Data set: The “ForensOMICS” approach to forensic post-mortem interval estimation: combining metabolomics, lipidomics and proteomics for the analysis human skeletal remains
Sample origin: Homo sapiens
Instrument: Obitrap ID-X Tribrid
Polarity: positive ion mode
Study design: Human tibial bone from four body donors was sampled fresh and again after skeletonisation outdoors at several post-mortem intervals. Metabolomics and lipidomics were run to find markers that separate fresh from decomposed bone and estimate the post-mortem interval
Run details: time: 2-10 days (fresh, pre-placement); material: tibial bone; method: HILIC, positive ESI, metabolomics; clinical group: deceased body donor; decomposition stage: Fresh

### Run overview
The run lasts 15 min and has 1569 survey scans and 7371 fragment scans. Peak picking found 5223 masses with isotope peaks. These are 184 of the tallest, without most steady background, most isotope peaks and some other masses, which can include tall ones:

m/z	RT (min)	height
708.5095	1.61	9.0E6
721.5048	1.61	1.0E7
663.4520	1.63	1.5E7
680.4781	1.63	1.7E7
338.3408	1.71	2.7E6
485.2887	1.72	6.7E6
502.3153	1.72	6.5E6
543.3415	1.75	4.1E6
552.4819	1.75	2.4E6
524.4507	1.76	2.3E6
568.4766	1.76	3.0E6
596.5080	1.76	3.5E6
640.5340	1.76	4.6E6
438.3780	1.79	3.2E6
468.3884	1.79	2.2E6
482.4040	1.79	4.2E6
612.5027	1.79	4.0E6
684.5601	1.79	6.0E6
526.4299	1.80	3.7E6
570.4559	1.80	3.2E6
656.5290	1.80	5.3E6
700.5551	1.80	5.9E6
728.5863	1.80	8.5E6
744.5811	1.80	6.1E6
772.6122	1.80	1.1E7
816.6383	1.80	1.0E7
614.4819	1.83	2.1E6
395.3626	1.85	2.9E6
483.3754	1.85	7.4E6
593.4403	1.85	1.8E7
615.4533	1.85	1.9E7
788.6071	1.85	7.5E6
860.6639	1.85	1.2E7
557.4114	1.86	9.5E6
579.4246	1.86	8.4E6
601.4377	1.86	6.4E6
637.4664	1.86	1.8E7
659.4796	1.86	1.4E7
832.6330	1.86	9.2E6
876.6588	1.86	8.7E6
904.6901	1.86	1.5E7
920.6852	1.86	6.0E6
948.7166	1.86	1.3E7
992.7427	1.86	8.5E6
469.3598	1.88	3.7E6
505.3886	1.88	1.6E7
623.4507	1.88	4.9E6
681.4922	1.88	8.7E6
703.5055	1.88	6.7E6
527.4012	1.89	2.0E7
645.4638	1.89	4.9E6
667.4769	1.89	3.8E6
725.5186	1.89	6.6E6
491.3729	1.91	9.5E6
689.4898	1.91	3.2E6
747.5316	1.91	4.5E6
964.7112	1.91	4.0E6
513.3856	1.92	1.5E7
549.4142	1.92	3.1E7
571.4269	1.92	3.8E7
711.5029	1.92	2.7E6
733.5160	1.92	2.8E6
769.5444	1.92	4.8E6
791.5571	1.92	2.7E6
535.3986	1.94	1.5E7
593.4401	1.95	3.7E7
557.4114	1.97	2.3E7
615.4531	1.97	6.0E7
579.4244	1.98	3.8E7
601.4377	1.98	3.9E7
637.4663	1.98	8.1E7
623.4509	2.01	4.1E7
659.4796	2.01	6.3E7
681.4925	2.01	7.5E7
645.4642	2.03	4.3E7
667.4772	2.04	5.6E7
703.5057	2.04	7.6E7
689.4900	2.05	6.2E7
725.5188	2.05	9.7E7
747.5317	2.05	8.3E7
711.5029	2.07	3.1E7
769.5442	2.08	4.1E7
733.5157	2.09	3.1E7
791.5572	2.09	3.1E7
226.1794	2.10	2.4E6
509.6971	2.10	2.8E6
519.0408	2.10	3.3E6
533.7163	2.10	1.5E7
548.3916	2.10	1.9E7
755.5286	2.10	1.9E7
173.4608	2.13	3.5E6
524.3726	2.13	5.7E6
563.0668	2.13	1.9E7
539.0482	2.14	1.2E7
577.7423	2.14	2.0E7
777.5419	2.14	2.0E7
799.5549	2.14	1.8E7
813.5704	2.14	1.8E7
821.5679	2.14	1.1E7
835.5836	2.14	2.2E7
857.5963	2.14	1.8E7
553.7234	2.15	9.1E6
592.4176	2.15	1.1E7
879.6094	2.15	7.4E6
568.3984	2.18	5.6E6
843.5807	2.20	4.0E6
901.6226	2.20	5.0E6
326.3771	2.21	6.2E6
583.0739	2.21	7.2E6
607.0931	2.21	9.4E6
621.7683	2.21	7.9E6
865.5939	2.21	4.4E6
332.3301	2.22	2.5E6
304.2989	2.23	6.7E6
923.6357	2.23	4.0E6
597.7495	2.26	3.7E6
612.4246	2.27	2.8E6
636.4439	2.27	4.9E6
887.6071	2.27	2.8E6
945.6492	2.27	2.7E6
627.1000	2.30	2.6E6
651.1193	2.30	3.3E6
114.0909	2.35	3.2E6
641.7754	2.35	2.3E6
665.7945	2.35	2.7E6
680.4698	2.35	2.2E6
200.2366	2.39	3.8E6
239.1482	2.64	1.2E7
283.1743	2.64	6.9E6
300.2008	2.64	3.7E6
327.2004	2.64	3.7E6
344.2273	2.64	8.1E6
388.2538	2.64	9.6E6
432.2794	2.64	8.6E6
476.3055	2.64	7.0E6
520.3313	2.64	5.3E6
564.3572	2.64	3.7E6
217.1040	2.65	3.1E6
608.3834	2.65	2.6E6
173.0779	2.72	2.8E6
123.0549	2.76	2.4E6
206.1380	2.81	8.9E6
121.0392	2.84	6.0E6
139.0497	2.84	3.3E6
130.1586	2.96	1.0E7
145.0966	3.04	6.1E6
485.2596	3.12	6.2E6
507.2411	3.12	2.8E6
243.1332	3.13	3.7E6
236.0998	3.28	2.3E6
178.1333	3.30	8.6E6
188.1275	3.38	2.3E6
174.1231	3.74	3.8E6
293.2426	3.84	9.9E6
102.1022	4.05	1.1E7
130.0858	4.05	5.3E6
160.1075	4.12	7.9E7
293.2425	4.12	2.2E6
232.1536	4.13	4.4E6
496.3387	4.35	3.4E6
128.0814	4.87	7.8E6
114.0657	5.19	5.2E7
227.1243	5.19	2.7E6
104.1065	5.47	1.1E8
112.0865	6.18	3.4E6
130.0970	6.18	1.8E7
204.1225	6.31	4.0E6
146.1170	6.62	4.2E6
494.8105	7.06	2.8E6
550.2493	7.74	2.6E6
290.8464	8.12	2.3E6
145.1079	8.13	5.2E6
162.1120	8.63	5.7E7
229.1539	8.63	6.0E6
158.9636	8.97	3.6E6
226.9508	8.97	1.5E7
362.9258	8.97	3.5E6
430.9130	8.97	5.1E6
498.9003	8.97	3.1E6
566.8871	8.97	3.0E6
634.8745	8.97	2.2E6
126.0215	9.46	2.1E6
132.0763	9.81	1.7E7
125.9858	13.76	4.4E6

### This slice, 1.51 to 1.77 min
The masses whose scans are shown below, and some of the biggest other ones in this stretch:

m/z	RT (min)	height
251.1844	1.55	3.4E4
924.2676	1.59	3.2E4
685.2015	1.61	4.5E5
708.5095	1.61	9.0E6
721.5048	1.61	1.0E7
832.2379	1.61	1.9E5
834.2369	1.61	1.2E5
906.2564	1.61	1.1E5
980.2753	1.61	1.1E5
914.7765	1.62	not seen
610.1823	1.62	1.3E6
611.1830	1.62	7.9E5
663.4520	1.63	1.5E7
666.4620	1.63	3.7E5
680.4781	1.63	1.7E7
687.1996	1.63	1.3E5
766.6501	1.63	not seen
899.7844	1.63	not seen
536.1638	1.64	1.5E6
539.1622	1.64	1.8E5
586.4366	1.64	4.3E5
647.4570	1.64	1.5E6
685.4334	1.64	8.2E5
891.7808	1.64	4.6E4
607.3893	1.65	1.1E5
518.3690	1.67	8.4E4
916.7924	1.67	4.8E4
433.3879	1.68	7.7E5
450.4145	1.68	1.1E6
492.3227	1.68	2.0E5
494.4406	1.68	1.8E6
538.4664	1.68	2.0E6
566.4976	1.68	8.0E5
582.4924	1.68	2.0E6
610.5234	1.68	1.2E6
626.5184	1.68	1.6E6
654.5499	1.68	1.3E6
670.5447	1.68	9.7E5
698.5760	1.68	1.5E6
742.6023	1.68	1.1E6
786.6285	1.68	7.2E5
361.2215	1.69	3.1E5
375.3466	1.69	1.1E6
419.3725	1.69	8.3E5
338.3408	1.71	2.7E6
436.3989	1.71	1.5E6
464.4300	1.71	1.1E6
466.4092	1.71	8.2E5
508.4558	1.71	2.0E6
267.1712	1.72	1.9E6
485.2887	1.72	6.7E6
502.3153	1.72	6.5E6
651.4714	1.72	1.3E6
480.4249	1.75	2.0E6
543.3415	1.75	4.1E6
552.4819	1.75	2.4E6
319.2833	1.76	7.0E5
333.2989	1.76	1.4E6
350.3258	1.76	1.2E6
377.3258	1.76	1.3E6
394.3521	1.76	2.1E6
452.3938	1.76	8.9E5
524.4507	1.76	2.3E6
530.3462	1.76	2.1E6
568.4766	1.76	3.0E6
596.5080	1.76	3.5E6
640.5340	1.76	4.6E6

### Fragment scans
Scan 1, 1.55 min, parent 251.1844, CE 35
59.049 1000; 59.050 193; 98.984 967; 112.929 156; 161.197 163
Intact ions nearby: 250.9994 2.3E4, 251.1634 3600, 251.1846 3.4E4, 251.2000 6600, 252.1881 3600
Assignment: Best ion formula, uncertain: C12H27O5+. This scan alone may not settle the call. Some main peaks are unassigned, so the spectrum may be mixed.

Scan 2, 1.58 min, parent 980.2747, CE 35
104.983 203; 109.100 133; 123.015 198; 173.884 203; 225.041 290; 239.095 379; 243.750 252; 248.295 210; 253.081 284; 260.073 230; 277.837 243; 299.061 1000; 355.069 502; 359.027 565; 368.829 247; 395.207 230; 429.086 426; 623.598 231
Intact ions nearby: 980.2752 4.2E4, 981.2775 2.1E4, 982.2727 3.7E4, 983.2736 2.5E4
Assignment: Likely siloxane background ion. This scan alone may not settle the call. (p = 0.93)

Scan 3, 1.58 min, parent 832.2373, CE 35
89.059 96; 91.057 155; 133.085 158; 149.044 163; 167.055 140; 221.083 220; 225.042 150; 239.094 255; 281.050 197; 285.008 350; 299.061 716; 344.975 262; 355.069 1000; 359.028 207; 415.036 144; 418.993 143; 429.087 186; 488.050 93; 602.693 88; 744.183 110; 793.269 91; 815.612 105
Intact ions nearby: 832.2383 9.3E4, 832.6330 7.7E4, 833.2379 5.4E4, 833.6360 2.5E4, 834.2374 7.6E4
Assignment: Formula: undetermined. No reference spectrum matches.

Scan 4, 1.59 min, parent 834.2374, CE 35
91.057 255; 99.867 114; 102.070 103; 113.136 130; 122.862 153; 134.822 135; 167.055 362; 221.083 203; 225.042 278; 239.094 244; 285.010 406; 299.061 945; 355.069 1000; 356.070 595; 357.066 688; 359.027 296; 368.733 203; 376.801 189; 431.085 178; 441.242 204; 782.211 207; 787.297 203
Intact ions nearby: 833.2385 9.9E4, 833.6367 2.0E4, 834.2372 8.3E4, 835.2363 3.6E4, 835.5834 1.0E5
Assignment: Likely siloxane background ion. (p = 0.95)

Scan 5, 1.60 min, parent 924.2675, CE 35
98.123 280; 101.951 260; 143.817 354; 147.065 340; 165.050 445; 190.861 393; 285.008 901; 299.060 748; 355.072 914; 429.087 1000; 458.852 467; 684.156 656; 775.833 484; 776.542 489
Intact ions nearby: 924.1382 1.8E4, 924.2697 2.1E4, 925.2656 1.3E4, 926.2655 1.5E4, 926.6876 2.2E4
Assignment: Likely siloxane background ion. This scan alone may not settle the call. (p = 0.93)

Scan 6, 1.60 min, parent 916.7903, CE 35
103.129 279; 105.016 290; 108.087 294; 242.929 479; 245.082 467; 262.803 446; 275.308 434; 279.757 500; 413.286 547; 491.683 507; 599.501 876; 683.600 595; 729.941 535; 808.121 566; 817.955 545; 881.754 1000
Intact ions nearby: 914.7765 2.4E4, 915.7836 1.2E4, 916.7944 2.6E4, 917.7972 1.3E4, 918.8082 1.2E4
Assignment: Ion formula C57H106NO7+; adduct and structure open. This scan alone may not settle the call. Some main peaks are unassigned, so the spectrum may be mixed.

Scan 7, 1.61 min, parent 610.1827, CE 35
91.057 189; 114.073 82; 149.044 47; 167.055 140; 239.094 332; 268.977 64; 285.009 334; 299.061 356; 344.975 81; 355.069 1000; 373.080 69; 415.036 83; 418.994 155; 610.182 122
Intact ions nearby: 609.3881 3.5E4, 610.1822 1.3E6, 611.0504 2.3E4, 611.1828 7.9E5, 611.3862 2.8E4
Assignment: Likely siloxane background ion. (p = 0.95)

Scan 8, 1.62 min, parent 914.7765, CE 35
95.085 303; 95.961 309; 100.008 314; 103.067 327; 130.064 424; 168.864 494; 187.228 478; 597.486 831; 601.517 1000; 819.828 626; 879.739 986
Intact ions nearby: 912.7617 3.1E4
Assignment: Best ion formula, uncertain: C57H104NO7+. This scan alone may not settle the call. (p = 0.88).
Peaks:
95.085 C7H11+
597.486 C39H65O4+
601.517 C39H69O4+
879.739 C57H99O6+ (loss of H2O + NH3)

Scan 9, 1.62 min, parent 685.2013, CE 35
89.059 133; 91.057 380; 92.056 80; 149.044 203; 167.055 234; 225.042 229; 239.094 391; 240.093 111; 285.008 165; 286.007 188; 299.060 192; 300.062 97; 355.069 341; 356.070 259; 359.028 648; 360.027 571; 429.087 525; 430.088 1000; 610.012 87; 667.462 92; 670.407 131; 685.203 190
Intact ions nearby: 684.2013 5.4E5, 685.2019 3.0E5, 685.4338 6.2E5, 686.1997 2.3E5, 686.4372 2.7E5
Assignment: Likely siloxane background ion. (p = 0.95) The spectrum may be mixed.

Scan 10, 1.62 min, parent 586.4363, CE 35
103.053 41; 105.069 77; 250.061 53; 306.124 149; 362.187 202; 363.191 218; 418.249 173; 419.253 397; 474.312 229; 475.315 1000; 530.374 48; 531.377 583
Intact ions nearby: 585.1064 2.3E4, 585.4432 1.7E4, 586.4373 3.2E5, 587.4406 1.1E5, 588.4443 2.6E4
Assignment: Best ion formula, uncertain: C36H61NO3P+. This scan alone may not settle the call. Some main peaks are unassigned, so the spectrum may be mixed.

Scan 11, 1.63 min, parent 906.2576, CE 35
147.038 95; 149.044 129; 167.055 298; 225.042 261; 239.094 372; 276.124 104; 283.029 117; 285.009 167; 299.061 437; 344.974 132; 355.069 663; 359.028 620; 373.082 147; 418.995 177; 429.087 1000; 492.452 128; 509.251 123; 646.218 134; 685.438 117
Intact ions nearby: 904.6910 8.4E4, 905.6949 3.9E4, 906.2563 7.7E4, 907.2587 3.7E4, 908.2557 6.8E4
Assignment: Likely siloxane background ion. (p = 0.95)

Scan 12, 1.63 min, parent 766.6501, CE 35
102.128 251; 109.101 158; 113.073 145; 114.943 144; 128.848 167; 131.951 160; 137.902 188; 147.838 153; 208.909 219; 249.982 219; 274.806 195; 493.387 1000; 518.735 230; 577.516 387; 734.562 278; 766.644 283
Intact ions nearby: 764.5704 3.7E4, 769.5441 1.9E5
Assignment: Best ion formula, uncertain: C46H88NO7+. This scan alone may not settle the call. Some main peaks are unassigned, so the spectrum may be mixed.

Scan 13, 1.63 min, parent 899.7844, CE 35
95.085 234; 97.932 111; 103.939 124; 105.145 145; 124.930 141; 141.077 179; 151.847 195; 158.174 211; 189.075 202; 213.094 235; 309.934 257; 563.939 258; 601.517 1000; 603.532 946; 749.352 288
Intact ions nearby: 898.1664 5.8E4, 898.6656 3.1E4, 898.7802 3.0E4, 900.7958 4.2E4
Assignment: Best ion formula, uncertain: C57H104NO6+.

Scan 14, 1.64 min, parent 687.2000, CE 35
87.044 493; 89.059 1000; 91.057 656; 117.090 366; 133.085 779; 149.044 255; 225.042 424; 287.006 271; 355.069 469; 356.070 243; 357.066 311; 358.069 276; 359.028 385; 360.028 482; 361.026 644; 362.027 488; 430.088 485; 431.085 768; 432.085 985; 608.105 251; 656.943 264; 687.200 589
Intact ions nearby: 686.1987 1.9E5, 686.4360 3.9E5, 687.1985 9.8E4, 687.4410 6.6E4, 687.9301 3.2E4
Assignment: Formula: undetermined. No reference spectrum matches.

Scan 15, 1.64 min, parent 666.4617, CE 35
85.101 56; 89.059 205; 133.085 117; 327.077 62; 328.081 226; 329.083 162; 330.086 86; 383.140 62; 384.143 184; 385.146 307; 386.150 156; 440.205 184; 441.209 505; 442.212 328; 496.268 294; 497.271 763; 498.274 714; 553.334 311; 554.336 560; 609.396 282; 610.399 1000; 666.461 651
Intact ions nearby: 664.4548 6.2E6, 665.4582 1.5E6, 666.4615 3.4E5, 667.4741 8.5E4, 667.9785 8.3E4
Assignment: Mass differences fit C4H8 to 610.399. Formula: undetermined. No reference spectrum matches.

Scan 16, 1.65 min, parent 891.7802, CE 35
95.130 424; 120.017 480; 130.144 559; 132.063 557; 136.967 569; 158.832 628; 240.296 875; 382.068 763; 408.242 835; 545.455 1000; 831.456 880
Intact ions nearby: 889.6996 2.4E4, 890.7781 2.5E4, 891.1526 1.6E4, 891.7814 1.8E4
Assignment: Best ion formula, uncertain: C55H104NO7+. What was isolated is the M+1 isotope of that ion.

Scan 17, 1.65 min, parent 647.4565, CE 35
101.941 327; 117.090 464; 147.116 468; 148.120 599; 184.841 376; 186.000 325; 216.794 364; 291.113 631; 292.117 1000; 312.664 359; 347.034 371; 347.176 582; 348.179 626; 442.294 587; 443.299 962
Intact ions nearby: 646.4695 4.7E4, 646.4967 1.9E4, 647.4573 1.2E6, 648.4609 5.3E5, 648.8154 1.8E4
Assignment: Ion formula C42H64O3P+; adduct and structure open. This scan alone may not settle the call. Some main peaks are unassigned, so the spectrum may be mixed.

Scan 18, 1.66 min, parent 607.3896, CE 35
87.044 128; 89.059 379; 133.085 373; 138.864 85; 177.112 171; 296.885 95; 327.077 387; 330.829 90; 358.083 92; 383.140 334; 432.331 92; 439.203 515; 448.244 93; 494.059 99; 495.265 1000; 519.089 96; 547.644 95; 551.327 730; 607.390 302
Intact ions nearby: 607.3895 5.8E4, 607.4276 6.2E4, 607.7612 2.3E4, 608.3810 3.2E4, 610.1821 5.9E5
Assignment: Best ion formula, uncertain: C38H56O4P+. (p = 0.53) The spectrum may be mixed.
Peaks:
327.077 C18H16O4P+
495.265 C30H40O4P+
551.327 C34H48O4P+ (loss of C4H8)
607.390 precursor

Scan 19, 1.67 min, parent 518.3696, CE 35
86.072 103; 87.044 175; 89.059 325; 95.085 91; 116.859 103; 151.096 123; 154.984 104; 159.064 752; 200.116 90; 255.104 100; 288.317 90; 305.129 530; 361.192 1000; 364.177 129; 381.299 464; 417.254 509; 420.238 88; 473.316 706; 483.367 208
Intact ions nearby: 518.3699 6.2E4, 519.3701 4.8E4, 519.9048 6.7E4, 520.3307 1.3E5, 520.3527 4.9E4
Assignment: Formula: undetermined. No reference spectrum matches.

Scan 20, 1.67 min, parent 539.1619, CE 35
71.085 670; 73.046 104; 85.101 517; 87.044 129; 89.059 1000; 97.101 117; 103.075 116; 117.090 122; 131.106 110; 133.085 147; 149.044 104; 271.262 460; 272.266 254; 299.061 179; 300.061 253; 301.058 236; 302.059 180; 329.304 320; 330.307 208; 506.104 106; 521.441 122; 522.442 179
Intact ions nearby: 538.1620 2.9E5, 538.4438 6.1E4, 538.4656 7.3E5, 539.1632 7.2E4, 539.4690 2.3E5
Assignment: Ranked ion formulas (unconfirmed): C25H28N2NaO10+, score 0.16. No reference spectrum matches. The spectrum may be mixed.

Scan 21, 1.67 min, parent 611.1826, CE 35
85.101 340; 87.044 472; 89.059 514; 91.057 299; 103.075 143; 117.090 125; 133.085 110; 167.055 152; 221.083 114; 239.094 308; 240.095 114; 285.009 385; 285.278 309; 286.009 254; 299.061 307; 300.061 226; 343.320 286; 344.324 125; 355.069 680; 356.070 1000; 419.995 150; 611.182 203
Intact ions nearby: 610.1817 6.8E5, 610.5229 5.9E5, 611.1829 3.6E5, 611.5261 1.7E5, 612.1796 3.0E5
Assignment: Formula: undetermined. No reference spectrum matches.

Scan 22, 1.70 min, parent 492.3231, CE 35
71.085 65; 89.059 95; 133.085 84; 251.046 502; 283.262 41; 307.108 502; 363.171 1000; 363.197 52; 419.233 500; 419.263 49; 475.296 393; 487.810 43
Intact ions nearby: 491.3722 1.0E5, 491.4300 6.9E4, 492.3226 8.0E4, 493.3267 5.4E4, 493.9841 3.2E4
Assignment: Mass differences fit NH3 to 475.296. Formula: undetermined. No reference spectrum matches.

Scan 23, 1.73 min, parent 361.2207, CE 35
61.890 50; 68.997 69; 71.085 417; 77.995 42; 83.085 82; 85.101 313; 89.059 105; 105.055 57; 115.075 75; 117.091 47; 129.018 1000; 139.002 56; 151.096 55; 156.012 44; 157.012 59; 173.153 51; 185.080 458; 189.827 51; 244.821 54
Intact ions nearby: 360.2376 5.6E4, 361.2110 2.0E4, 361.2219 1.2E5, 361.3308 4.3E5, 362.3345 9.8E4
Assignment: Tentatively Tributyl citrate, CCCCOC(=O)CC(O)(CC(=O)OCCCC)C(=O)OCCCC (C18H32O7, [M+H]+). (p = 0.63) The spectrum may be mixed.
Peaks:
68.997 C3HO2+
71.085 C5H11+
83.085 C6H11+
85.101 C6H13+
89.059 C4H9O2+
115.075 C6H11O2+
117.091 C6H13O2+
129.018 C5H5O4+
151.096 C6H15O4+
157.012 C6H5O5+
173.153 C10H21O2+
185.080 C9H13O4+
Structure candidates for C18H32O7 [M+H]+, most likely first:
Tributyl citrate, CCCCOC(=O)CC(O)(CC(=O)OCCCC)C(=O)OCCCC: 63%
CCCCCCCCOC(=O)CC(O)(CC(=O)OCCCC)C(=O)O: 14%
2-(2-dodecoxy-2-oxoethyl)-2-hydroxybutanedioic acid, CCCCCCCCCCCCOC(=O)CC(O)(CC(=O)O)C(=O)O: 9%
tris(2-methylpropyl) 2-hydroxypropane-1,2,3-tricarboxylate, CC(C)COC(=O)CC(O)(CC(=O)OCC(C)C)C(=O)OCC(C)C: 3%
none of these: 11%

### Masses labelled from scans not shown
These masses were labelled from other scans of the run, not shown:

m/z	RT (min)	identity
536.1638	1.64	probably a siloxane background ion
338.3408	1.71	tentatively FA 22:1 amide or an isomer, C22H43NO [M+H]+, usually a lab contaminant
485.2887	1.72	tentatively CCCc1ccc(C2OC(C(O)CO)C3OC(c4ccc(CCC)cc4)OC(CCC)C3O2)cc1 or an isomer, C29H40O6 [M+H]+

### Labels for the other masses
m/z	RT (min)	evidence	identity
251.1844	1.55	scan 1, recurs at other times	tentatively C12H27O5+ (the spectrum may be mixed) (perhaps background, or a peak's tail)
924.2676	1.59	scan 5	probably a siloxane background ion
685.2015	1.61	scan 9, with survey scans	probably an isotope peak of 684.2008
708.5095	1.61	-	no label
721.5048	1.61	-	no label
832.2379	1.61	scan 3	no label
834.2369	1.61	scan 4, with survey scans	probably an isotope peak of 832.2379
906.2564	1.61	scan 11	probably a siloxane background ion
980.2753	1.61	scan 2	probably a siloxane background ion
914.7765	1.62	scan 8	tentatively C57H104NO7+ (not in the survey scan, so doubtful)
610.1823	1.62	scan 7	probably a siloxane background ion
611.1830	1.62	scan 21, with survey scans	probably an isotope peak of 610.1823
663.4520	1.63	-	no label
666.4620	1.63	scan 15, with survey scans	probably an isotope peak of 663.4520
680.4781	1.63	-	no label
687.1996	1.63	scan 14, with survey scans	probably an isotope peak of 684.2008
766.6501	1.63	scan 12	tentatively C46H88NO7+ (the spectrum may be mixed) (not in the survey scan, so doubtful)
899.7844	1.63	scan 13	perhaps an isotope peak of C57H104NO6+ (not in the survey scan, so doubtful)
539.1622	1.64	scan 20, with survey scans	probably an isotope peak of 536.1638
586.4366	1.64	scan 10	tentatively C36H61NO3P+ (the spectrum may be mixed)
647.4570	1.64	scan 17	probably C42H64O3P+ (the spectrum may be mixed)
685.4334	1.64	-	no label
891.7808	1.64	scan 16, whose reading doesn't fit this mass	no label
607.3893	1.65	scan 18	tentatively C38H56O4P+ (the spectrum may be mixed)
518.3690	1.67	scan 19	no label
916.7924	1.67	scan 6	probably C57H106NO7+ (the spectrum may be mixed)
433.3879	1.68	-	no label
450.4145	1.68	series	likely a PEG-type polymer or detergent, one of a series with steps of C2H4O
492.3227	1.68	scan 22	no label
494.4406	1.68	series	likely a PEG-type polymer or detergent, one of a series with steps of C2H4O
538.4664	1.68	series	likely a PEG-type polymer or detergent, one of a series with steps of C2H4O
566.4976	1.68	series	likely a PEG-type polymer or detergent, one of a series with steps of C2H4O
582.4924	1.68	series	likely a PEG-type polymer or detergent, one of a series with steps of C2H4O
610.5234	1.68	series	likely a PEG-type polymer or detergent, one of a series with steps of C2H4O
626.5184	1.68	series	likely a PEG-type polymer or detergent, one of a series with steps of C2H4O
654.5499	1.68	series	likely a PEG-type polymer or detergent, one of a series with steps of C2H4O
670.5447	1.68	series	likely a PEG-type polymer or detergent, one of a series with steps of C2H4O
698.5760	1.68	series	likely a PEG-type polymer or detergent, one of a series with steps of C2H4O
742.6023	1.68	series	likely a PEG-type polymer or detergent, one of a series with steps of C2H4O
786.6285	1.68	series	likely a PEG-type polymer or detergent, one of a series with steps of C2H4O
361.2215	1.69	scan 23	tentatively Tributyl citrate, C18H32O7 [M+H]+ (the spectrum may be mixed), usually a lab contaminant
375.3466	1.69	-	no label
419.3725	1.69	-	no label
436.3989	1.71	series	likely a PEG-type polymer or detergent, one of a series with steps of C2H4O
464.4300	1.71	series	likely a PEG-type polymer or detergent, one of a series with steps of C2H4O
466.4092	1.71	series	likely a PEG-type polymer or detergent, one of a series with steps of C2H4O
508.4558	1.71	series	likely a PEG-type polymer or detergent, one of a series with steps of C2H4O
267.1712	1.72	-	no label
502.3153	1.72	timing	probably [M+NH4]+ of the molecule that gives 485.2887 (C29H40O6)
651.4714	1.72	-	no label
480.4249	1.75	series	likely a PEG-type polymer or detergent, one of a series with steps of C2H4O
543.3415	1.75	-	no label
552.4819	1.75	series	likely a PEG-type polymer or detergent, one of a series with steps of C2H4O
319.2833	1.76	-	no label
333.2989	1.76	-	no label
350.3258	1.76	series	likely a PEG-type polymer or detergent, one of a series with steps of C2H4O
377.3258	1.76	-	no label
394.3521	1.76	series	likely a PEG-type polymer or detergent, one of a series with steps of C2H4O
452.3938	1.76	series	likely a PEG-type polymer or detergent, one of a series with steps of C2H4O
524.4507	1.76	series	likely a PEG-type polymer or detergent, one of a series with steps of C2H4O
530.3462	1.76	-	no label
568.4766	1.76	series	likely a PEG-type polymer or detergent, one of a series with steps of C2H4O
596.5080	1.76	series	likely a PEG-type polymer or detergent, one of a series with steps of C2H4O
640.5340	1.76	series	likely a PEG-type polymer or detergent, one of a series with steps of C2H4O

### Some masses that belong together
- At 1.72 min, 2 masses probably come from one molecule, tentatively CCCc1ccc(C2OC(C(O)CO)C3OC(c4ccc(CCC)cc4)OC(CCC)C3O2)cc1 or an isomer (C29H40O6): 485.2887 [M+H]+ and 502.3153 [M+NH4]+.